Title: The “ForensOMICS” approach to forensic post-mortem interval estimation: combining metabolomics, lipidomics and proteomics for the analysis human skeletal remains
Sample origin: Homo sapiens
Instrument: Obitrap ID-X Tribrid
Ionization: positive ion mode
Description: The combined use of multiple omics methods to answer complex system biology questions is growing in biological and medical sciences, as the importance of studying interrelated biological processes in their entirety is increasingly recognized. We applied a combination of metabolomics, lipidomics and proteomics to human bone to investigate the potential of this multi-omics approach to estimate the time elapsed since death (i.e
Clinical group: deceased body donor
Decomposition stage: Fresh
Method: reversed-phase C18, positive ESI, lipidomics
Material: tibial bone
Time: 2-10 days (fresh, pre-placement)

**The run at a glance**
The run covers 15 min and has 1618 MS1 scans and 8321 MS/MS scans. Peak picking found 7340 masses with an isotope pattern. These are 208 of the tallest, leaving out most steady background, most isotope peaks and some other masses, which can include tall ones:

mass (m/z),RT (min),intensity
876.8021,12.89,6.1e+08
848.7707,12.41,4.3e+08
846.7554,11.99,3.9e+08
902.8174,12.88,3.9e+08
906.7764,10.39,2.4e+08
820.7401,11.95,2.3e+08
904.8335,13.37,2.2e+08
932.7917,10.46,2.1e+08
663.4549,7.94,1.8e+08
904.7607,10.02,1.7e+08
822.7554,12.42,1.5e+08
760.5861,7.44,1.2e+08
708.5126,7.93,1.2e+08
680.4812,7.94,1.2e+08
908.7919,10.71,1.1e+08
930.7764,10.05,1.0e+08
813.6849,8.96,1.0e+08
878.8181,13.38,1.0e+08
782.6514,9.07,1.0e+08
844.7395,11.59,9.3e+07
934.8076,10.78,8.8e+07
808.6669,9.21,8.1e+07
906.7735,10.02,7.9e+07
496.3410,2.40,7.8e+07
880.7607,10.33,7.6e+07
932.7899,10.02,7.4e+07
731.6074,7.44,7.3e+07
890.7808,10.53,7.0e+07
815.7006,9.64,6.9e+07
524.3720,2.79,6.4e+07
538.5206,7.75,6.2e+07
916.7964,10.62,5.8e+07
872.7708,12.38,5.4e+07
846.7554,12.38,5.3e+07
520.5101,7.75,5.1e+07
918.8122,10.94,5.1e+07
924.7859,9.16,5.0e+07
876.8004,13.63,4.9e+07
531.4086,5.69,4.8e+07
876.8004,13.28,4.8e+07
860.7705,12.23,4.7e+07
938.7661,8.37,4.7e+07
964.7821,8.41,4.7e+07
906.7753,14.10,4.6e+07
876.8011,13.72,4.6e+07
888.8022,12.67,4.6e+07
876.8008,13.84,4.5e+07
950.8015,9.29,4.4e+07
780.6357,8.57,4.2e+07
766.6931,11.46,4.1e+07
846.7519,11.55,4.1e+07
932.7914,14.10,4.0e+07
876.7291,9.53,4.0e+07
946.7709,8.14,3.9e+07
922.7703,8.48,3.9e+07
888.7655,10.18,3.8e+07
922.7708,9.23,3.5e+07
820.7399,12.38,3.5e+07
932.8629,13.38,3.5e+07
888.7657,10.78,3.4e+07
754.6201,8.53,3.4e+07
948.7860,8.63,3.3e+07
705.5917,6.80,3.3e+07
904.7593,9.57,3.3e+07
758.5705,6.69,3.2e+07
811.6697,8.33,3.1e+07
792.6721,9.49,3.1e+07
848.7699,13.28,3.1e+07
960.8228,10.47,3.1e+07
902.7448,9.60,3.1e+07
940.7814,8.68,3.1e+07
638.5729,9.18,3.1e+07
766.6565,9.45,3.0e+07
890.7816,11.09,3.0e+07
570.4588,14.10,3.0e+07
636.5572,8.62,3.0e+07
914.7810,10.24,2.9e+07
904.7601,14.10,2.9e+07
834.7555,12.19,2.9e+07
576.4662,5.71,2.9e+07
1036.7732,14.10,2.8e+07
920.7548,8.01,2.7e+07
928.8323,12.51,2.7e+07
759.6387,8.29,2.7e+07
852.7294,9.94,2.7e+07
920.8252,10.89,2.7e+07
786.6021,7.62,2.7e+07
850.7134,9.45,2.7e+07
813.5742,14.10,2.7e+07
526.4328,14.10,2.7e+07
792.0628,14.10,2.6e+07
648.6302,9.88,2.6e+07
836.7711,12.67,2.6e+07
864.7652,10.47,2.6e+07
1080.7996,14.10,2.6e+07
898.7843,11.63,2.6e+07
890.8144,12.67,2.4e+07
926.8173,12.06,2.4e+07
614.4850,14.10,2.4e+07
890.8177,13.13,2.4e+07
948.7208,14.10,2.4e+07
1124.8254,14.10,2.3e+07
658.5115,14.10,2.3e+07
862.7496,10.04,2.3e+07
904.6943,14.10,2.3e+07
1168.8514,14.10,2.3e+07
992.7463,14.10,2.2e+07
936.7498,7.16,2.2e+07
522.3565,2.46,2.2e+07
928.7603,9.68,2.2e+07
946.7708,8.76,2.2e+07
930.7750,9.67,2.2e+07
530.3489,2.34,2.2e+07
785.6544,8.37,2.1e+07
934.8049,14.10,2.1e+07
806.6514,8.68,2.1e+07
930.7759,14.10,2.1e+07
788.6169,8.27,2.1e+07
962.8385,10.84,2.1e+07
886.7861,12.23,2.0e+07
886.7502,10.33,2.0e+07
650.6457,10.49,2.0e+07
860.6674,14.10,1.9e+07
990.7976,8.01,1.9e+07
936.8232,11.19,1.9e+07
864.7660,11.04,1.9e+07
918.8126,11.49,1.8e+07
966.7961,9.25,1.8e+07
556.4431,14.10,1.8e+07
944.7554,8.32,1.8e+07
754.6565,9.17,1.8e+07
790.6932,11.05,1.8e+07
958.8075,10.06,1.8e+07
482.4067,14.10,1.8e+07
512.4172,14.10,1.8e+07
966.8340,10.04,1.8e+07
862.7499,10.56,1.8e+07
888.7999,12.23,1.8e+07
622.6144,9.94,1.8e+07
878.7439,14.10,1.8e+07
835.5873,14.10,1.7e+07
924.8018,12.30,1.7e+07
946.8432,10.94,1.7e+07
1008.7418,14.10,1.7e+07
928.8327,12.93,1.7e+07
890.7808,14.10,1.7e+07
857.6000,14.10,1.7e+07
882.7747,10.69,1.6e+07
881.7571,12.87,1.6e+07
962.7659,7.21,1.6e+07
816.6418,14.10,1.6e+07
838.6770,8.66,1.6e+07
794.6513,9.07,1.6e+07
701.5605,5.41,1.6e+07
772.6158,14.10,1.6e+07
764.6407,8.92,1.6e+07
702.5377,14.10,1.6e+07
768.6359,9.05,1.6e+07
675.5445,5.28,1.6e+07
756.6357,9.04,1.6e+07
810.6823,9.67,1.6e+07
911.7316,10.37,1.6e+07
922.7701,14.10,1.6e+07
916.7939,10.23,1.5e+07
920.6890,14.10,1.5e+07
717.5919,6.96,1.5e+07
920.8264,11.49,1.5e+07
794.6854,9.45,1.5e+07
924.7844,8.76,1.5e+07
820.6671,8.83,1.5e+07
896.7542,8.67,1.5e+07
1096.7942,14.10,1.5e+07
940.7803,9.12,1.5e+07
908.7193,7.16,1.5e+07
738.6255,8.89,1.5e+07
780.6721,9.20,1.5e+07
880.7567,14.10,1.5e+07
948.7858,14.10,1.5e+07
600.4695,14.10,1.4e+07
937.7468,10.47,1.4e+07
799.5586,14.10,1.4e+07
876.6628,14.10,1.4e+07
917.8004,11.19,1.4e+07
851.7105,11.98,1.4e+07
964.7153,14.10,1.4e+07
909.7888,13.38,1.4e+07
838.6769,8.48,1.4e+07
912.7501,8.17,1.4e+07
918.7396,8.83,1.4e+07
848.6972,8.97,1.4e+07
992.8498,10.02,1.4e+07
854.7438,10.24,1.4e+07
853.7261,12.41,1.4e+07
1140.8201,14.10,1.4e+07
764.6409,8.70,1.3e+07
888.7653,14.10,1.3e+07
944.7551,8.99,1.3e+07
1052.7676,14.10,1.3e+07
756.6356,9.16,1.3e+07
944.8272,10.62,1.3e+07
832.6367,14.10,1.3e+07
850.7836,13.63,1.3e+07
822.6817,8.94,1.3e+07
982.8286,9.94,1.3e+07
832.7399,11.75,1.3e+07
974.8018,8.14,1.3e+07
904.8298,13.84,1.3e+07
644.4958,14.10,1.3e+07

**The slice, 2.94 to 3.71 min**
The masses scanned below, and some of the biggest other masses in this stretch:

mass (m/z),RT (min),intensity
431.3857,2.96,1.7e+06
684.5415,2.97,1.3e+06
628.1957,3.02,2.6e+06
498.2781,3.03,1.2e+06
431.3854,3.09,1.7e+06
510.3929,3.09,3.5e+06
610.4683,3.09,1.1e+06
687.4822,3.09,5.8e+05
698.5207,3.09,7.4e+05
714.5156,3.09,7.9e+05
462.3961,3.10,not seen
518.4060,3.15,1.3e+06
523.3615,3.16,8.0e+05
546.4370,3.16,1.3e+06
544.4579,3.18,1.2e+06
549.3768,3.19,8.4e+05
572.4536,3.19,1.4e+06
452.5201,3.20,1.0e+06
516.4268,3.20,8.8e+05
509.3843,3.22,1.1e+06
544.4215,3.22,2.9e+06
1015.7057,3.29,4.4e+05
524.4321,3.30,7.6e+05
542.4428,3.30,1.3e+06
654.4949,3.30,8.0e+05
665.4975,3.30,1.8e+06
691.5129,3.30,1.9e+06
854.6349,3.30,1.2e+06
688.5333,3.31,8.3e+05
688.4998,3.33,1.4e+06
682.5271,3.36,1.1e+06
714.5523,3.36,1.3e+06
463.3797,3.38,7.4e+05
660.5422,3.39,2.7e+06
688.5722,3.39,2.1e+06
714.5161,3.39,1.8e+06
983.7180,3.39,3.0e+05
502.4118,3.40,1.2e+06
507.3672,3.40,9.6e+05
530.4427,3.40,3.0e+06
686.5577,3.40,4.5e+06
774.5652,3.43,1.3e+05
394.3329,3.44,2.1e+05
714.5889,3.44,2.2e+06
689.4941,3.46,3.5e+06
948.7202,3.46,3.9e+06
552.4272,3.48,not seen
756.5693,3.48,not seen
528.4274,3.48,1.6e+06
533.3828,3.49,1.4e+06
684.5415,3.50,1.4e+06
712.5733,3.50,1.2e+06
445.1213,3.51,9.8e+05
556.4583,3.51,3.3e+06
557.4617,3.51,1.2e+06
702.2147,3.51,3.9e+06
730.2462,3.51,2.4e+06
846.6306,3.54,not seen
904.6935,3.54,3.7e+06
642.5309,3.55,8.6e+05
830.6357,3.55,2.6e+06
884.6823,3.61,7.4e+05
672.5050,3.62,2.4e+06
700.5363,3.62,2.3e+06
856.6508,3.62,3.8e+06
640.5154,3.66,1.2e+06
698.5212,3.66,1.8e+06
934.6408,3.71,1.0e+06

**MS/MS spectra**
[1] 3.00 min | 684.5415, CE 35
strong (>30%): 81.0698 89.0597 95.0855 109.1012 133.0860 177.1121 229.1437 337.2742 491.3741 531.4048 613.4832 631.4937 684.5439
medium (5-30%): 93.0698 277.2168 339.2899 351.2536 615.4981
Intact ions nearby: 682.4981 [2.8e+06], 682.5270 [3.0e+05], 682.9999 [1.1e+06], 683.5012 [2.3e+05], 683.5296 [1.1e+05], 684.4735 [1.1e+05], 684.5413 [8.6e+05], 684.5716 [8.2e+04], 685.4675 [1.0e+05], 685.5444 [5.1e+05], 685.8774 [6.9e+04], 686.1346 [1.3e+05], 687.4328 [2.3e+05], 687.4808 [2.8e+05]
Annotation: Best ion formula, uncertain: C39H74NO8+. Confidence 0.65.
Peaks: 81.0698 = C6H9+ | 93.0698 = C7H9+ | 95.0855 = C7H11+ | 109.1012 = C8H13+ | 229.1437 = C12H21O4+ | 277.2168 = C18H29O2+ | 337.2742 = C21H37O3+ | 339.2899 = C21H39O3+ | 351.2536 = C21H35O4+ | 613.4832 = C39H65O5+ | 631.4937 = C39H67O6+ (loss of 2 H2O + NH3) | 684.5439 = C39H74NO8+ precursor

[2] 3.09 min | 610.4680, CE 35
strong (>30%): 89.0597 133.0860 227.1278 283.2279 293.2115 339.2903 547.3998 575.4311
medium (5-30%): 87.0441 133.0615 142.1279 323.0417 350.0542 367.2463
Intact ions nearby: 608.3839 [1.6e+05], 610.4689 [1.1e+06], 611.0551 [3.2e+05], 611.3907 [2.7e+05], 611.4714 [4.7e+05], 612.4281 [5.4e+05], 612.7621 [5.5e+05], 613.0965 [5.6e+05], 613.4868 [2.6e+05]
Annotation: The ion is best explained as C35H64NO7+.
Peaks: 87.0441 = C4H7O2+ | 227.1278 = C12H19O4+ | 293.2115 = C18H29O3+ | 339.2903 = C21H39O3+ | 367.2463 = C21H35O5+ | 547.3998 = C33H55O6+ | 575.4311 = C35H59O6+ (loss of H2O + NH3)

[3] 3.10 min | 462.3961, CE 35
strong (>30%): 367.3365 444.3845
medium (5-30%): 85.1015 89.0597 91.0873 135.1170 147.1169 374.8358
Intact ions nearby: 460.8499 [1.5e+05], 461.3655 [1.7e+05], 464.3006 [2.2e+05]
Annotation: Best ion formula, uncertain: C29H52NO3+. Confidence 0.50.
Peaks: 85.1015 = C6H13+ | 147.1169 = C11H15+ | 367.3365 = C27H43+ | 444.3845 = C29H50NO2+ (loss of H2O)

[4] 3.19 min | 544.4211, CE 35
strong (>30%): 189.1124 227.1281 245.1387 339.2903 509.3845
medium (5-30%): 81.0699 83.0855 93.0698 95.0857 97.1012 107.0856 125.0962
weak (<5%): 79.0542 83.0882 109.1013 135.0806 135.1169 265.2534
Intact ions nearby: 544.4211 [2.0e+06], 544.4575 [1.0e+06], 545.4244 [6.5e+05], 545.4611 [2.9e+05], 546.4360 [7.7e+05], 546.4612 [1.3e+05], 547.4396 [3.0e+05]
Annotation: The ion is C30H58NO7+. Confidence 1.00. Class: Glycerolipids.
Peaks: 79.0542 = C6H7+ | 81.0699 = C6H9+ | 83.0855 = C6H11+ | 93.0698 = C7H9+ | 95.0857 = C7H11+ | 97.1012 = C7H13+ | 107.0856 = C8H11+ | 109.1013 = C8H13+ | 125.0962 = C8H13O+ | 135.0806 = C9H11O+ | 189.1124 = C9H17O4+ | 227.1281 = C12H19O4+ | 245.1387 = C12H21O5+ | 265.2534 = C18H33O+ | 339.2903 = C21H39O3+ | 509.3845 = C30H53O6+ (loss of H2O + NH3)

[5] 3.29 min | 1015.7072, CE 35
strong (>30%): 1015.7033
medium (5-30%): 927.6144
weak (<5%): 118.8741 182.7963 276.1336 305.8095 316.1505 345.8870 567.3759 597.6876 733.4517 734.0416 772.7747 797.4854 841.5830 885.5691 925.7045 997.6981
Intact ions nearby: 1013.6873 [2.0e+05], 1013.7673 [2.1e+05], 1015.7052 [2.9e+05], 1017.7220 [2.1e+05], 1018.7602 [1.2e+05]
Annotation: Not annotated.

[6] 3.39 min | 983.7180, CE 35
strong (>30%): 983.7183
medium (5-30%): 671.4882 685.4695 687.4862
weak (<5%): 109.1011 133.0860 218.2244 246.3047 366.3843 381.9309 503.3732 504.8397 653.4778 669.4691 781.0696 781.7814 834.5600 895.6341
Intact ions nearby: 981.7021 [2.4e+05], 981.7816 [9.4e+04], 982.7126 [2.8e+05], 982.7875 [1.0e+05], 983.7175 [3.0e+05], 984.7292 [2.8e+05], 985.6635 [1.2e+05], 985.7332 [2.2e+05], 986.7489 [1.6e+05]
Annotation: Small ions: 109.1011 C8H13+.

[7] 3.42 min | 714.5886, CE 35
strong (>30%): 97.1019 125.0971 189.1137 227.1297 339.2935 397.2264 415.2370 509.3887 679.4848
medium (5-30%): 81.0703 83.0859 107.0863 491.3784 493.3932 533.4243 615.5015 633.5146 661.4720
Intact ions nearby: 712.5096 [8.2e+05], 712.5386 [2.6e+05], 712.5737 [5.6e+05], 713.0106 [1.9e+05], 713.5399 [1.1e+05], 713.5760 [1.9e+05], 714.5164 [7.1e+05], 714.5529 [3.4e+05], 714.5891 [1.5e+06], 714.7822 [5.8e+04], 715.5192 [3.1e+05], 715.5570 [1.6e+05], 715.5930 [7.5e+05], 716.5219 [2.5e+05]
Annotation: Small ions: 83.0859 C6H11+, 81.0703 C6H9+.

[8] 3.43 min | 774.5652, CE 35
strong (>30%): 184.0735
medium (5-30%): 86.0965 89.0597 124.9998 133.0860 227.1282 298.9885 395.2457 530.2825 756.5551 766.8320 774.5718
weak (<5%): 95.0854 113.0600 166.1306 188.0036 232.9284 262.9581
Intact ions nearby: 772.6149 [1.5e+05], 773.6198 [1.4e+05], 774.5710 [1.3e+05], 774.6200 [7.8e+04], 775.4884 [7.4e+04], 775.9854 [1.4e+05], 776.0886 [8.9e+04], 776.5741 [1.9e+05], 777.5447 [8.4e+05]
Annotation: Likely the lipid PC 34:2;O (C42H80NO9P, [M+H]+). Confidence 0.80.
Peaks: 86.0965 = C5H12N+ | 95.0854 = C7H11+ | 124.9998 = C2H6O4P+ | 184.0735 = C5H15NO4P+ | 227.1282 = C12H19O4+ | 756.5551 = C42H79NO8P+ (loss of H2O) | 774.5718 = C42H81NO9P+ precursor

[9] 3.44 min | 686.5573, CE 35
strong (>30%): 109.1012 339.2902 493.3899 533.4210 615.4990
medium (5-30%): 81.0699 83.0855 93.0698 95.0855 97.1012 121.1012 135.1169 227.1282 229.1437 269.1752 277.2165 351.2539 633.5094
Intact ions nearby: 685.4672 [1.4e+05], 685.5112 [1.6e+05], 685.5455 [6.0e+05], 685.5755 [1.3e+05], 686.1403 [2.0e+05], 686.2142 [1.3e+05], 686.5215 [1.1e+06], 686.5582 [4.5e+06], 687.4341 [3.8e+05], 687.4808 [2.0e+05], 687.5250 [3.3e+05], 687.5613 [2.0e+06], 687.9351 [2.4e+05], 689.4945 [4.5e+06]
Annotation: Best ion formula, uncertain: C39H76NO8+. Confidence 0.76.
Peaks: 81.0699 = C6H9+ | 83.0855 = C6H11+ | 93.0698 = C7H9+ | 95.0855 = C7H11+ | 97.1012 = C7H13+ | 109.1012 = C8H13+ | 227.1282 = C12H19O4+ | 229.1437 = C12H21O4+ | 269.1752 = C15H25O4+ | 277.2165 = C18H29O2+ | 339.2902 = C21H39O3+ | 351.2539 = C21H35O4+ | 615.4990 = C39H67O5+ | 633.5094 = C39H69O6+ (loss of 2 H2O + NH3)

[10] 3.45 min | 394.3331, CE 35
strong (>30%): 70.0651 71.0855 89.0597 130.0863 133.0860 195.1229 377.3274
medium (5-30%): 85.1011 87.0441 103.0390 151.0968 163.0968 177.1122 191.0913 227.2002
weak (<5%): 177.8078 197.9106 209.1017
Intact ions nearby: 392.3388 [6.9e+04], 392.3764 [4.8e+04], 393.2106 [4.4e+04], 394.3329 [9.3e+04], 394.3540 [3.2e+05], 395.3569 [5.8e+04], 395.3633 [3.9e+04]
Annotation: Best ion formula, uncertain: C24H44NO3+. A better scan would help confirm this. Confidence 0.70. The spectrum may be mixed.
Peaks: 70.0651 = C4H8N+ | 71.0855 = C5H11+ | 85.1011 = C6H13+ | 87.0441 = C4H7O2+ | 103.0390 = C4H7O3+ | 130.0863 = C6H12NO2+ | 227.2002 = C14H27O2+ (loss of C10H17NO) | 377.3274 = C24H43NO2+•

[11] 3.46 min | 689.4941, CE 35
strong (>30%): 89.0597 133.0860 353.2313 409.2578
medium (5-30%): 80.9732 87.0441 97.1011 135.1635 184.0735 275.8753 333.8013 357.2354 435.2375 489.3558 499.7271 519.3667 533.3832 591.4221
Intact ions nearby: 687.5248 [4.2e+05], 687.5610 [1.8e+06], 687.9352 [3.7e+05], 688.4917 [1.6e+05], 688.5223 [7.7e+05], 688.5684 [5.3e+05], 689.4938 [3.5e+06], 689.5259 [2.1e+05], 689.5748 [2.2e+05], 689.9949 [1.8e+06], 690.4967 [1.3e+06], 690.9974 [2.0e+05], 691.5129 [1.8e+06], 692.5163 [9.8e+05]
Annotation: Likely formula C39H70O8 ([M+Na]+, ion C39H70NaO8+). A better scan would help confirm this. Confidence 0.86.
Peaks: 87.0441 = C4H7O2+ | 97.1011 = C7H13+ | 353.2313 = C20H33O5+ | 409.2578 = C23H37O6+ | 591.4221 = C33H60NaO7+ (loss of C6H10O)

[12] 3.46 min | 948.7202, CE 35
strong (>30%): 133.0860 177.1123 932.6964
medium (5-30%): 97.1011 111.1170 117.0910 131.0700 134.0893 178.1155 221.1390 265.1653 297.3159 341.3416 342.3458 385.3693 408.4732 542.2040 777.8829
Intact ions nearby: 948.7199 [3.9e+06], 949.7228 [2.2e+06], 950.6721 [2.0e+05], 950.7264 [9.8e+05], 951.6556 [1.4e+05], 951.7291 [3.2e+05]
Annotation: Tentatively CCCCCCCCCCCCCCCCCCOCCOCCOCCOCCOCCOCCOCCOCCOCCOCCOCCOCCOCCOCCOCCO or a related isomer (C48H98O16, [M+NH4]+). Confidence 0.52.
Peaks: 97.1011 = C7H13+ | 111.1170 = C8H15+ | 117.0910 = C6H13O2+ | 131.0700 = C6H11O3+ | 177.1123 = C8H17O4+ | 221.1390 = C10H21O5+ | 265.1653 = C12H25O6+ | 297.3159 = C20H41O+ | 341.3416 = C22H45O2+
Chance of each structure for C48H98O16 [M+NH4]+: CCCCCCCCCCCCCCCCCCOCCOCCOCCOCCOCCOCCOCCOCCOCCOCCOCCOCCOCCOCCOCCO 41% | none of these 59%

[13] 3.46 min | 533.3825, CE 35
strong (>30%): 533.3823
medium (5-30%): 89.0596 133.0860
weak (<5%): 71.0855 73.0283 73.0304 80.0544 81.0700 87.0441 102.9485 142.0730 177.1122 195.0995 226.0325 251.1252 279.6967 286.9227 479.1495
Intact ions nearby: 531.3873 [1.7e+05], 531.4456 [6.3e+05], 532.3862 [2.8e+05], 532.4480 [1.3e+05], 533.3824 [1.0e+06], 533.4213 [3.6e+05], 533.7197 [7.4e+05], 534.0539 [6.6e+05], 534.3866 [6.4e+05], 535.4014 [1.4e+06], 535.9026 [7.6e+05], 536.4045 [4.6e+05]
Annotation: Best ion formula, uncertain: C30H54NaO6+. The spectrum may be mixed.
Peaks: 71.0855 = C5H11+ | 73.0283 = C3H5O2+ | 81.0700 = C6H9+ | 87.0441 = C4H7O2+ | 195.0995 = C9H16NaO3+ | 251.1252 = C12H20NaO4+ | 533.3823 = C30H54NaO6+ precursor

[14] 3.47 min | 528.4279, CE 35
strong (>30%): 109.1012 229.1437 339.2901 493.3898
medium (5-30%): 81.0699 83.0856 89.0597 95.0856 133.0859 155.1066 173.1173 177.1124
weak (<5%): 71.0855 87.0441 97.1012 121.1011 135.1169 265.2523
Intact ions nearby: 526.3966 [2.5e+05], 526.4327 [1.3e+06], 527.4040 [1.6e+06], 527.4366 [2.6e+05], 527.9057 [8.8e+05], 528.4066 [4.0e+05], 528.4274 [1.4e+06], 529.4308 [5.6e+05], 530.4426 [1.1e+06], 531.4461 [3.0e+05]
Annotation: Likely formula C30H54O6 ([M+NH4]+, ion C30H58NO6+). Confidence 0.97.
Peaks: 81.0699 = C6H9+ | 83.0856 = C6H11+ | 87.0441 = C4H7O2+ | 95.0856 = C7H11+ | 97.1012 = C7H13+ | 109.1012 = C8H13+ | 155.1066 = C9H15O2+ | 173.1173 = C9H17O3+ | 229.1437 = C12H21O4+ | 339.2901 = C21H39O3+ (loss of C9H19NO3) | 493.3898 = C30H53O5+ (loss of H2O + NH3)

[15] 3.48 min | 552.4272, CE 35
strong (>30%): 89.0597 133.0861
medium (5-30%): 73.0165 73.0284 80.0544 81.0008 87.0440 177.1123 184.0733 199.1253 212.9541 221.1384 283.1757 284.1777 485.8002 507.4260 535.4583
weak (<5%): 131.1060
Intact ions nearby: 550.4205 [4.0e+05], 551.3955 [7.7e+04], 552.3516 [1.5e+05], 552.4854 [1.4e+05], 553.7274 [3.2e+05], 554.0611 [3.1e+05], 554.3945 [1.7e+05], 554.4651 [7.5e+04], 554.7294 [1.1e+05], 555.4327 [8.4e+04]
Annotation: Small ions: 89.0597 C4H9O2+, 87.0440 C4H7O2+, 73.0284 C3H5O2+.

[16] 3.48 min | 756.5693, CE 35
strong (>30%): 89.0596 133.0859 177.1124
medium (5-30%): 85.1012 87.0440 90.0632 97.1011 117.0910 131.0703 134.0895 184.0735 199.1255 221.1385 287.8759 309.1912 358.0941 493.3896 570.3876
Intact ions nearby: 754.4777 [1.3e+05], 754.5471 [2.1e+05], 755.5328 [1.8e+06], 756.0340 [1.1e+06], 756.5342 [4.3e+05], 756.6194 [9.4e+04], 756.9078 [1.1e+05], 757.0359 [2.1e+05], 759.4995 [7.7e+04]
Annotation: Small ions: 131.0703 C6H11O3+, 117.0910 C6H13O2+, 97.1011 C7H13+, 89.0596 C4H9O2+, 87.0440 C4H7O2+, 85.1012 C6H13+.

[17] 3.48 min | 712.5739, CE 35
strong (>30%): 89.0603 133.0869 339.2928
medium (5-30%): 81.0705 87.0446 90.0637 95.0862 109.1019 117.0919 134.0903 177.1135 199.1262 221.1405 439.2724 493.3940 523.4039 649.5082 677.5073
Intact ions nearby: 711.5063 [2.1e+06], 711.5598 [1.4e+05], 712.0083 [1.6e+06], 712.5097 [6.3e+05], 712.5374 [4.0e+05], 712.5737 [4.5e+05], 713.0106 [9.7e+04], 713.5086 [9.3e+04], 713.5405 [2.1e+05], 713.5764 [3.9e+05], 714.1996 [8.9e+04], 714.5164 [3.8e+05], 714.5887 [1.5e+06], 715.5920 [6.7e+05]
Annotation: Small ions: 95.0862 C7H11+, 89.0603 C4H9O2+, 87.0446 C4H7O2+, 81.0705 C6H9+. The spectrum may be mixed.

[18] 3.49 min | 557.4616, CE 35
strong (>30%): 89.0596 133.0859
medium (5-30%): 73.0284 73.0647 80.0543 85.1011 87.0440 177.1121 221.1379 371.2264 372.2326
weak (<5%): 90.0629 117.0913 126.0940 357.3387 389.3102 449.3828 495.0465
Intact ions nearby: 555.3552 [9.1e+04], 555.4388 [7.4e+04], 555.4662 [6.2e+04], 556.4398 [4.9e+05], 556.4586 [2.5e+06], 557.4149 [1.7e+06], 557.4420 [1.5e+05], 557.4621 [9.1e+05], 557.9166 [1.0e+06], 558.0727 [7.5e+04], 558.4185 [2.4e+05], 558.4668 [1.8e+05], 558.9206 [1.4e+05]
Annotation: Small ions: 89.0596 C4H9O2+, 87.0440 C4H7O2+, 85.1011 C6H13+, 73.0647 C4H9O+, 73.0284 C3H5O2+. The spectrum may be mixed.

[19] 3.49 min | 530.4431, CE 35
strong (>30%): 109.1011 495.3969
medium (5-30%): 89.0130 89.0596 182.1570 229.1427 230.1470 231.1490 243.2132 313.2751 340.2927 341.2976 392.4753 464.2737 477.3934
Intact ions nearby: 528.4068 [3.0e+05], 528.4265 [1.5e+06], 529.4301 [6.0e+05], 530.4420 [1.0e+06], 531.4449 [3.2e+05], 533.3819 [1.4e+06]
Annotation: Best ion formula, uncertain: C30H60NO6+. Some main peaks are unassigned, so the spectrum may be mixed.

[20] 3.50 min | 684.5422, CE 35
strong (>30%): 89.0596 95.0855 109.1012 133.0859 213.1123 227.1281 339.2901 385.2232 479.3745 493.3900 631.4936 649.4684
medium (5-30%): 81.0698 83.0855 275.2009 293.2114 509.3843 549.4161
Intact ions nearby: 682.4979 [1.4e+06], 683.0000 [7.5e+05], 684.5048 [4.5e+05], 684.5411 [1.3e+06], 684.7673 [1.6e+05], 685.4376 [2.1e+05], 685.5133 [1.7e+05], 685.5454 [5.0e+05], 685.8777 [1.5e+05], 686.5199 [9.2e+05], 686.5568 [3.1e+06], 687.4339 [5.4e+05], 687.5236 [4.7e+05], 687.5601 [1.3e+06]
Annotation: Formula candidates: C39H74NO8+, score 0.87. The first would be C39H73NO8 as [M+H]+. If C39H74NO8+: fragment formulas: 631.4936 C39H67O6+, 509.3843 C30H53O6+, 493.3900 C30H53O5+, 479.3745 C29H51O5+, 385.2232 C20H33O7+, 339.2901 C21H39O3+, 293.2114 C18H29O3+, 275.2009 C18H27O2+, 227.1281 C12H19O4+, 213.1123 C11H17O4+, 109.1012 C8H13+, 95.0855 C7H11+, 83.0855 C6H11+, 81.0698 C6H9+.

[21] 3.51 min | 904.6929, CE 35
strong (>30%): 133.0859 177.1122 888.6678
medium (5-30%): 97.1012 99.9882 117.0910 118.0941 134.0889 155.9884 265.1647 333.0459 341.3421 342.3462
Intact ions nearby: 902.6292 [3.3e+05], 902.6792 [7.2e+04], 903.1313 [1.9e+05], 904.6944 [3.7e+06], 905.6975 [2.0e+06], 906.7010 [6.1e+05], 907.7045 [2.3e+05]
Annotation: Tentatively CCCCCCCCCCCCCCCCCCOCCOCCOCCOCCOCCOCCOCCOCCOCCOCCOCCOCCOCCOCCO or a related isomer (C46H94O15, [M+NH4]+). Confidence 0.60.
Peaks: 97.1012 = C7H13+ | 117.0910 = C6H13O2+ | 177.1122 = C8H17O4+ | 265.1647 = C12H25O6+ | 341.3421 = C22H45O2+

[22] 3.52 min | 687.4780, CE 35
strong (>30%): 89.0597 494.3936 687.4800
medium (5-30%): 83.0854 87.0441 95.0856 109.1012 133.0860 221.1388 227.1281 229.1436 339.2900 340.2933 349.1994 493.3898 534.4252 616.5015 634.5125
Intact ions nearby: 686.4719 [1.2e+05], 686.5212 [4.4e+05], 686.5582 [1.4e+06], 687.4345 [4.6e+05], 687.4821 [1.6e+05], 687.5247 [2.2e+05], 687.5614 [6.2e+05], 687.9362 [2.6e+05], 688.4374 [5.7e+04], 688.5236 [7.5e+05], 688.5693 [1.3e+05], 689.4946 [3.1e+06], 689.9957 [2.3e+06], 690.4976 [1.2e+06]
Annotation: Small ions: 109.1012 C8H13+, 95.0856 C7H11+, 89.0597 C4H9O2+, 87.0441 C4H7O2+, 83.0854 C6H11+. The spectrum may be mixed.

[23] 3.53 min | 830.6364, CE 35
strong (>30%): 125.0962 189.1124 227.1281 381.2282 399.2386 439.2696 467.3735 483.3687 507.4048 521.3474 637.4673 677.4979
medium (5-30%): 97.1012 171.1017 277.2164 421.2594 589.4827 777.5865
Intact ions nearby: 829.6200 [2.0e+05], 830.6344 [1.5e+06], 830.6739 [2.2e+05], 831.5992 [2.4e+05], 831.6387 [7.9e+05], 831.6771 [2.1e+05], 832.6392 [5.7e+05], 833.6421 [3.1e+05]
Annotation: Best ion formula, uncertain: C46H88NO11+.
Peaks: 97.1012 = C7H13+ | 125.0962 = C8H13O+ | 171.1017 = C9H15O3+ | 189.1124 = C9H17O4+ | 227.1281 = C12H19O4+ | 277.2164 = C18H29O2+ | 381.2282 = C21H33O6+ | 399.2386 = C21H35O7+ | 421.2594 = C24H37O6+ | 439.2696 = C24H39O7+ | 467.3735 = C28H51O5+ | 483.3687 = C28H51O6+ | 507.4048 = C31H55O5+ | 777.5865 = C46H81O9+ (loss of 2 H2O + NH3)

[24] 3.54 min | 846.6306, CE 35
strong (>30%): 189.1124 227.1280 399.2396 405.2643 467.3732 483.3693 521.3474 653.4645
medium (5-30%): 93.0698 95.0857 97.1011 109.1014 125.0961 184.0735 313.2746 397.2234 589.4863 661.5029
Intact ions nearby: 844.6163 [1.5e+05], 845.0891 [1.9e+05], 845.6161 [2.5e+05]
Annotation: Small ions: 125.0961 C8H13O+, 109.1014 C8H13+, 97.1011 C7H13+, 95.0857 C7H11+, 93.0698 C7H9+.

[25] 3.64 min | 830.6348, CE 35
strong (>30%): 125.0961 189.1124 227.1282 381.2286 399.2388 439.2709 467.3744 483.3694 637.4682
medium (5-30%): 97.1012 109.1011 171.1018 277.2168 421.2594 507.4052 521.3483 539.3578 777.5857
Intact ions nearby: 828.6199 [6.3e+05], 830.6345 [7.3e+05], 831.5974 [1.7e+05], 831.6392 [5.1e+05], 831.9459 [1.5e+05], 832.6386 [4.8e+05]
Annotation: Best ion formula, uncertain: C46H88NO11+. Confidence 0.66.
Peaks: 97.1012 = C7H13+ | 109.1011 = C8H13+ | 125.0961 = C8H13O+ | 171.1018 = C9H15O3+ | 189.1124 = C9H17O4+ | 227.1282 = C12H19O4+ | 277.2168 = C18H29O2+ | 381.2286 = C21H33O6+ | 399.2388 = C21H35O7+ | 421.2594 = C24H37O6+ | 439.2709 = C27H37NO4+• | 467.3744 = C28H51O5+ | 483.3694 = C28H51O6+ | 507.4052 = C31H55O5+ | 777.5857 = C46H81O9+ (loss of 2 H2O + NH3)

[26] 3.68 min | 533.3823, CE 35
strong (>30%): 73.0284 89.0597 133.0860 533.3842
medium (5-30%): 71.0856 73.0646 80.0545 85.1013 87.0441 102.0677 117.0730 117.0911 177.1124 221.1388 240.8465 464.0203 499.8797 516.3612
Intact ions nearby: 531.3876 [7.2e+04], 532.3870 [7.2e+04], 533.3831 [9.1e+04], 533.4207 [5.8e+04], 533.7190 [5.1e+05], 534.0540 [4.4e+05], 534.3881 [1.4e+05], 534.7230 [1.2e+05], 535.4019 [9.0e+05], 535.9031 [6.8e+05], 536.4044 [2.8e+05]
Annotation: This mass peaks at the same time as that of scan 14, and the two masses fit one molecule, C30H54O6, as [M+NH4]+ there and [M+Na]+ here. Going by this scan only: Small ions: 117.0911 C6H13O2+, 89.0597 C4H9O2+, 87.0441 C4H7O2+, 85.1013 C6H13+, 73.0646 C4H9O+, 73.0284 C3H5O2+, 71.0856 C5H11+. The spectrum may be mixed.

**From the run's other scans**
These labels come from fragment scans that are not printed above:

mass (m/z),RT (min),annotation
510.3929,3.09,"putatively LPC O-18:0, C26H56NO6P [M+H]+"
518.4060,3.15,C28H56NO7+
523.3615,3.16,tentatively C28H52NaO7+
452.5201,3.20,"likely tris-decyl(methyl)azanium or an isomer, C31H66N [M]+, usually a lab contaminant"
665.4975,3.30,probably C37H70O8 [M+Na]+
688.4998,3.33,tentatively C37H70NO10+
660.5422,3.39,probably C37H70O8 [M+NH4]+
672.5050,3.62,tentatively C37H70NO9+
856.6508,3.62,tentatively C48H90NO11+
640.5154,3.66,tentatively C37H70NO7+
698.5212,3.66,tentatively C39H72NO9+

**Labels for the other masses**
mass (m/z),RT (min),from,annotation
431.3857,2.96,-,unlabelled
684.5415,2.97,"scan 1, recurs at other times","tentatively C39H74NO8+ (perhaps background, or a peak's tail)"
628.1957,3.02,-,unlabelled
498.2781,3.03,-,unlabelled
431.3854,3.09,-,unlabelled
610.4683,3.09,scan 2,C35H64NO7+
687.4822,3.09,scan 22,unlabelled
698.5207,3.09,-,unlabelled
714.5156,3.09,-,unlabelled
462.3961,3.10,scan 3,"tentatively C29H52NO3+ (not in the survey scan, so doubtful)"
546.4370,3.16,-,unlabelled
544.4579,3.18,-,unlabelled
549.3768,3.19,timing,probably [M+Na]+ of the molecule that gives 544.4215 (C30H54O7)
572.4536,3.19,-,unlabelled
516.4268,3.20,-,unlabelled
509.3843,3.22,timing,probably [M+H-H2O]+ of the molecule that gives 544.4215 (C30H54O7)
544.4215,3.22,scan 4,"C30H58NO7+, which with 549.3768 and 509.3843 fits [M+NH4]+ of C30H54O7"
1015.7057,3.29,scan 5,unlabelled
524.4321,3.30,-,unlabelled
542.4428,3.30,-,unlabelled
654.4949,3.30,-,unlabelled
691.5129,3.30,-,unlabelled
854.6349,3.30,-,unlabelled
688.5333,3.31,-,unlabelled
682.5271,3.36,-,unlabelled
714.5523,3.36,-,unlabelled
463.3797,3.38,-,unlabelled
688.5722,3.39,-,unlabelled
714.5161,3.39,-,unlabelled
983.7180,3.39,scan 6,unlabelled
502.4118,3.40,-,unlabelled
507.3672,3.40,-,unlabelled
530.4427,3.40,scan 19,tentatively C30H60NO6+ (the spectrum may be mixed)
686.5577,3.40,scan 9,tentatively C39H76NO8+
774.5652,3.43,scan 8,"likely PC 34:2;O, C42H80NO9P [M+H]+"
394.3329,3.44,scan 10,tentatively C24H44NO3+ (the spectrum may be mixed)
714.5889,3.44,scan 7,unlabelled
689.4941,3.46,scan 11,probably C39H70O8 [M+Na]+
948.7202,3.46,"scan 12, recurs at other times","tentatively CCCCCCCCCCCCCCCCCCOCCOCCOCCOCCOCCOCCOCCOCCOCCOCCOCCOCCOCCOCCOCCO or an isomer, C48H98O16 [M+NH4]+, usually a lab contaminant (perhaps background, or a peak's tail)"
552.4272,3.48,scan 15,unlabelled
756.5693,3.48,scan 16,unlabelled
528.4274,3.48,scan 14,probably C30H54O6 [M+NH4]+
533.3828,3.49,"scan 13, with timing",probably [M+Na]+ of the molecule that gives 528.4274 (C30H54O6)
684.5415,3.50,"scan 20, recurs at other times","unlabelled (perhaps background, or a peak's tail)"
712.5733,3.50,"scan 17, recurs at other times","unlabelled (perhaps background, or a peak's tail)"
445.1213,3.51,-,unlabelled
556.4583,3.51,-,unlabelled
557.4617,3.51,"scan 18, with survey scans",probably an isotope peak of 556.4583
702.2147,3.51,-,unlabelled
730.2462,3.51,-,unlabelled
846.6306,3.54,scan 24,unlabelled
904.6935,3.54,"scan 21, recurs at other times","tentatively CCCCCCCCCCCCCCCCCCOCCOCCOCCOCCOCCOCCOCCOCCOCCOCCOCCOCCOCCOCCO or an isomer, C46H94O15 [M+NH4]+, usually a lab contaminant (perhaps background, or a peak's tail)"
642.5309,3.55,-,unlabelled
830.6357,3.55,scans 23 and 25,tentatively C46H88NO11+
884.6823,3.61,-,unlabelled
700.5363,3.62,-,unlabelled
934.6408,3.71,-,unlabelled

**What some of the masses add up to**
- At 3.22 min, 3 masses probably come from one molecule, C30H54O7: 544.4215 [M+NH4]+, 549.3768 [M+Na]+ and 509.3843 [M+H-H2O]+.
- At 3.48 min, 2 masses probably come from one molecule, C30H54O6: 528.4274 [M+NH4]+ and 533.3828 [M+Na]+.